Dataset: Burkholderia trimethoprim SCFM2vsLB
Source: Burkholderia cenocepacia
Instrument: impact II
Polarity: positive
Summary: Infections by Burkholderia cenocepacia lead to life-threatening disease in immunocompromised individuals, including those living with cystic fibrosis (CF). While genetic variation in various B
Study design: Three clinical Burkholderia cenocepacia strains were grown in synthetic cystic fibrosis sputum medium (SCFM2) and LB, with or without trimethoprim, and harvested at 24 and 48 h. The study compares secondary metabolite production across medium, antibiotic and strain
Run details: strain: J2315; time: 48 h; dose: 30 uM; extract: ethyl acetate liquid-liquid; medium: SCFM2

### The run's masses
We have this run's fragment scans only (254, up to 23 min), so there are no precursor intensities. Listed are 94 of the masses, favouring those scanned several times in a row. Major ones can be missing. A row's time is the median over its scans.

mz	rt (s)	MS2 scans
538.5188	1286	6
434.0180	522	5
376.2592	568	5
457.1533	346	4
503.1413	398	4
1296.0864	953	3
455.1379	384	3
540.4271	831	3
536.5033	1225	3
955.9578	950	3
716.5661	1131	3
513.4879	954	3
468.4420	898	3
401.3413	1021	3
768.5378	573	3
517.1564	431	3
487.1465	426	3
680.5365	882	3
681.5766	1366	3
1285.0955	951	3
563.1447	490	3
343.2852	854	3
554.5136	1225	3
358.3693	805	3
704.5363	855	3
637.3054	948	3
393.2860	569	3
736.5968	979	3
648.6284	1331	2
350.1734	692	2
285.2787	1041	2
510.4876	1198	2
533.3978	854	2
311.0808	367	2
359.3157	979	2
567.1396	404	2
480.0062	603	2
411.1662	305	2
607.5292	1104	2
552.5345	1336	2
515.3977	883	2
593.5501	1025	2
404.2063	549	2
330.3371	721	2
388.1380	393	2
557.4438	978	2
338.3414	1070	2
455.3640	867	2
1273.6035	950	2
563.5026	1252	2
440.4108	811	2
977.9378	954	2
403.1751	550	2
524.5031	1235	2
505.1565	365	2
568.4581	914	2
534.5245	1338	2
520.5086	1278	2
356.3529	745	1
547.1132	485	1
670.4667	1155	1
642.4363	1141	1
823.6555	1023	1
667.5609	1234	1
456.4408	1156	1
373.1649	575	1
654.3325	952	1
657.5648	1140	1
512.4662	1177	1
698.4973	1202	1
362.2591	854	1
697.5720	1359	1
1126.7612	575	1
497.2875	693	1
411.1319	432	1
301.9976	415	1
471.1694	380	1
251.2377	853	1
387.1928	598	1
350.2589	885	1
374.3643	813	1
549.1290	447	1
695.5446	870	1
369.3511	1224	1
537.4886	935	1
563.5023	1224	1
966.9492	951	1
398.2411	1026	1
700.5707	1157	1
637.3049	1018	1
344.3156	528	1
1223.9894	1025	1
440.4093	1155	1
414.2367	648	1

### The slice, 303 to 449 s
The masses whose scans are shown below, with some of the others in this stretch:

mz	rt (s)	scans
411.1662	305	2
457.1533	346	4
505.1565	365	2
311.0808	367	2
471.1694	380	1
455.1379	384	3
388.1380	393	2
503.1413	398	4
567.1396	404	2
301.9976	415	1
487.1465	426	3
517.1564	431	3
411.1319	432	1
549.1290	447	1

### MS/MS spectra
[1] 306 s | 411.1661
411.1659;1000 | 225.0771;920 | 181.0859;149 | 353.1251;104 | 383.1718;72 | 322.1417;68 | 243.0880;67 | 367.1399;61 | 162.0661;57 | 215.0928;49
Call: Formula candidates: C20H27O9+, score 0.34; C21H23N4O5+, score 0.10.

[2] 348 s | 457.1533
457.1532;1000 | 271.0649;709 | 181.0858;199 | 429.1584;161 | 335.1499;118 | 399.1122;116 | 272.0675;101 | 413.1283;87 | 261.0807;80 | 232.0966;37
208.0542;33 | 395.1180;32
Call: C22H25N4O5S+; most likely C22H24N4O5S as [M+H]+. No structure assigned.
Fragment ions:
- 181.0858 C10H13O3+
- 208.0542 C9H10N3OS+
- 232.0966 C13H14NO3+
- 395.1180 C20H19N4O3S+ (loss of C2H6O2)
- 399.1122 C19H19N4O4S+ (loss of C3H6O)
- 413.1283 C20H21N4O4S+ (loss of C2H4O)
- 429.1584 C21H25N4O4S+ (loss of CO)
- 457.1532 precursor

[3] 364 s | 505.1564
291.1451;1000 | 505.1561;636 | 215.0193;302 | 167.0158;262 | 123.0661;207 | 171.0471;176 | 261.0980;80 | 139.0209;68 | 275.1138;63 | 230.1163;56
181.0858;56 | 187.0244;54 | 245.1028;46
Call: Ion formula probably C23H29N4O5S2+.
Fragment ions:
- 139.0209 C7H7OS+
- 167.0158 C8H7O2S+
- 171.0471 C8H11O2S+
- 181.0858 C10H13O3+
- 230.1163 C14H16NO2+
- 505.1561 precursor

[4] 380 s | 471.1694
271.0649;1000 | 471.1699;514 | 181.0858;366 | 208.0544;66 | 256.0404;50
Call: Ion formula probably C23H27N4O5S+.
Fragment ions:
- 181.0858 C10H13O3+
- 208.0544 C9H10N3OS+
- 471.1699 precursor

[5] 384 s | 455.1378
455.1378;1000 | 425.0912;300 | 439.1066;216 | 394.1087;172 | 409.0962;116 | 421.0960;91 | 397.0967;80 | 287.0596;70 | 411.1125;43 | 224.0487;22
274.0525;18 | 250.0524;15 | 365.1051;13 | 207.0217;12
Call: Formula candidates: C17H27O14+, score 0.32; C21H27O9S+, score 0.14. Precursor loses C2H6O to 409.0962.

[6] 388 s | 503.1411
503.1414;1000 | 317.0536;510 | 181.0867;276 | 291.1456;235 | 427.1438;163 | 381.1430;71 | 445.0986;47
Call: C23H27N4O5S2+; most likely C23H26N4O5S2 as [M+H]+. No structure assigned.
Fragment ions:
- 181.0867 C10H13O3+
- 445.0986 C20H21N4O4S2+ (loss of C3H6O)
- 503.1414 precursor

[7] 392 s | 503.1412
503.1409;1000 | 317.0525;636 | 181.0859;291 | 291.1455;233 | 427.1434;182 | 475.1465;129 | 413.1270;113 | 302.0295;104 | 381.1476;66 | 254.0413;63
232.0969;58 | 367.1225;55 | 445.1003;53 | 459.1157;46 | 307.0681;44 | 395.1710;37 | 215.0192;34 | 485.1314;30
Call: C23H27N4O5S2+; most likely C23H26N4O5S2 as [M+H]+. No structure assigned.
Fragment ions:
- 181.0859 C10H13O3+
- 232.0969 C13H14NO3+
- 254.0413 C10H12N3OS2+
- 445.1003 C20H21N4O4S2+ (loss of C3H6O)
- 459.1157 C21H23N4O4S2+ (loss of C2H4O)
- 475.1465 C22H27N4O4S2+ (loss of CO)
- 485.1314 C23H25N4O4S2+ (loss of H2O)
- 503.1409 precursor

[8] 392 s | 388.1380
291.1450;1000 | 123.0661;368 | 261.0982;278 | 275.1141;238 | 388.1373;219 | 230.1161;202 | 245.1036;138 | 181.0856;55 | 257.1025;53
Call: Formula candidates: C20H22NO7+, score 0.71. Under C20H22NO7+: fragments: 261.0982 C11H17O7+, 257.1025 C12H17O6+, 245.1036 C11H17O6+, 230.1161 C14H16NO2+, 181.0856 C10H13O3+, 123.0661 C4H11O4+.

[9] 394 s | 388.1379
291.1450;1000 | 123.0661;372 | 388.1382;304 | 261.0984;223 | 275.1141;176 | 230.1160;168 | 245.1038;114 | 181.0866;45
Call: Formula candidates: C20H22NO7+, score 0.67. Under C20H22NO7+: fragment formulas: 261.0984 C11H17O7+, 245.1038 C11H17O6+, 230.1160 C14H16NO2+, 181.0866 C10H13O3+, 123.0661 C4H11O4+.

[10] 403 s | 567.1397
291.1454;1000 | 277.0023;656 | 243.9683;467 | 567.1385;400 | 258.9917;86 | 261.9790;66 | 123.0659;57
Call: Formula candidates: C25H27O15+, score 0.18.

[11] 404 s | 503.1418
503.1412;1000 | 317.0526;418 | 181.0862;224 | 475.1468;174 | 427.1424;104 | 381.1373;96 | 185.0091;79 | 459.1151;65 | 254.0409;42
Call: Ion formula probably C23H27N4O5S2+. This scan alone may not settle the call.
Fragment ions:
- 181.0862 C10H13O3+
- 185.0091 C8H9OS2+
- 459.1151 C21H23N4O4S2+ (loss of C2H4O)
- 475.1468 C22H27N4O4S2+ (loss of CO)
- 503.1412 precursor

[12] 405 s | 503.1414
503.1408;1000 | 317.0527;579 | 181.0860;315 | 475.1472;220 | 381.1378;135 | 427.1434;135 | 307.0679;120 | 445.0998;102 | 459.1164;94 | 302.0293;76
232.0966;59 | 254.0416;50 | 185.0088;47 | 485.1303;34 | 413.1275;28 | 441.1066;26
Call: C23H27N4O5S2+; most likely C23H26N4O5S2 as [M+H]+. No structure assigned.
Fragment ions:
- 181.0860 C10H13O3+
- 185.0088 C8H9OS2+
- 232.0966 C13H14NO3+
- 441.1066 C21H21N4O3S2+ (loss of C2H6O2)
- 445.0998 C20H21N4O4S2+ (loss of C3H6O)
- 459.1164 C21H23N4O4S2+ (loss of C2H4O)
- 475.1472 C22H27N4O4S2+ (loss of CO)
- 485.1303 C23H25N4O4S2+ (loss of H2O)
- 503.1408 precursor

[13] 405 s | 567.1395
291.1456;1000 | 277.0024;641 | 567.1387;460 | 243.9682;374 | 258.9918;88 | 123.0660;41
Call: Formula candidates: C25H27O15+, score 0.22.

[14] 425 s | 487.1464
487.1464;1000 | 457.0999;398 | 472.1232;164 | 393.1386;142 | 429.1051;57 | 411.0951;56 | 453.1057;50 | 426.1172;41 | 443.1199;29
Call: Formula candidates: C21H27O13+, score 0.30.

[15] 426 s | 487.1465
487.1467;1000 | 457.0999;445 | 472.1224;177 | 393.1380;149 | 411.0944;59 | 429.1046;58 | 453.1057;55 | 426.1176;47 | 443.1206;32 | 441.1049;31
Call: Formula candidates: C21H27O13+, score 0.37.

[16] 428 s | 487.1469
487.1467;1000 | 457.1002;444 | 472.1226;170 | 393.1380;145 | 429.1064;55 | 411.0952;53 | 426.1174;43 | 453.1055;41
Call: Formula candidates: C21H27O13+, score 0.28.

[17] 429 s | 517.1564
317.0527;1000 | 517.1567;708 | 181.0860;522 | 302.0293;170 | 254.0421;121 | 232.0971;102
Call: Ion formula probably C24H29N4O5S2+.
Fragment ions:
- 181.0860 C10H13O3+
- 232.0971 C13H14NO3+
- 517.1567 precursor

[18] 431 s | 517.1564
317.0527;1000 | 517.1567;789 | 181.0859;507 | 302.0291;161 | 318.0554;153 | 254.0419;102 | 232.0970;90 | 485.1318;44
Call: C24H29N4O5S2+; most likely C24H28N4O5S2 as [M+H]+. No structure assigned.
Fragment ions:
- 181.0859 C10H13O3+
- 232.0970 C13H14NO3+
- 485.1318 C23H25N4O4S2+ (loss of CH4O)
- 517.1567 precursor

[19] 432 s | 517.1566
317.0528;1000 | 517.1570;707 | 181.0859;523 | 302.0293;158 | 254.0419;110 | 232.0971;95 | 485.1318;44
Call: Ion formula probably C24H29N4O5S2+.
Fragment ions:
- 181.0859 C10H13O3+
- 232.0971 C13H14NO3+
- 485.1318 C23H25N4O4S2+ (loss of CH4O)
- 517.1570 precursor

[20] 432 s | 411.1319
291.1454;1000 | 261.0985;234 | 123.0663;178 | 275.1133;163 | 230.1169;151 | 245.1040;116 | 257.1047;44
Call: Formula candidates: C19H23O10+, score 0.23; C16H27O10S+, score 0.13.

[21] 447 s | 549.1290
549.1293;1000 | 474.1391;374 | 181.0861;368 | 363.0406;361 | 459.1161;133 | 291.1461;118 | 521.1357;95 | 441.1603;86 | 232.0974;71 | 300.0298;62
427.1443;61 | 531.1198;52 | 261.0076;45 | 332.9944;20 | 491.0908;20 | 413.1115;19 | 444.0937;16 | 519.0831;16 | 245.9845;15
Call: Formula candidates: C24H25N2O13+, score 0.08. Precursor loses H2O to 531.1198, CO to 521.1357.

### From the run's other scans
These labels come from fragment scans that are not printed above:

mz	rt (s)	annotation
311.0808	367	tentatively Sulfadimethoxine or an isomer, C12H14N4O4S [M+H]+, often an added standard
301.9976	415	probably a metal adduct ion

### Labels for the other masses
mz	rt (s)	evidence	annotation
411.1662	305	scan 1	not assigned
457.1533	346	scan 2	probably C22H24N4O5S [M+H]+
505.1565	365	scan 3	tentatively C23H29N4O5S2+
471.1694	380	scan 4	tentatively C23H27N4O5S+
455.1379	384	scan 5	not assigned
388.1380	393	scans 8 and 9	not assigned
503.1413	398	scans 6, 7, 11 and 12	probably C23H26N4O5S2 [M+H]+
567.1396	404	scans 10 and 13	not assigned
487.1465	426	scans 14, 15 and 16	not assigned
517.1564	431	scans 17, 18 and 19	probably C24H28N4O5S2 [M+H]+
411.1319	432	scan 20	not assigned
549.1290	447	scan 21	not assigned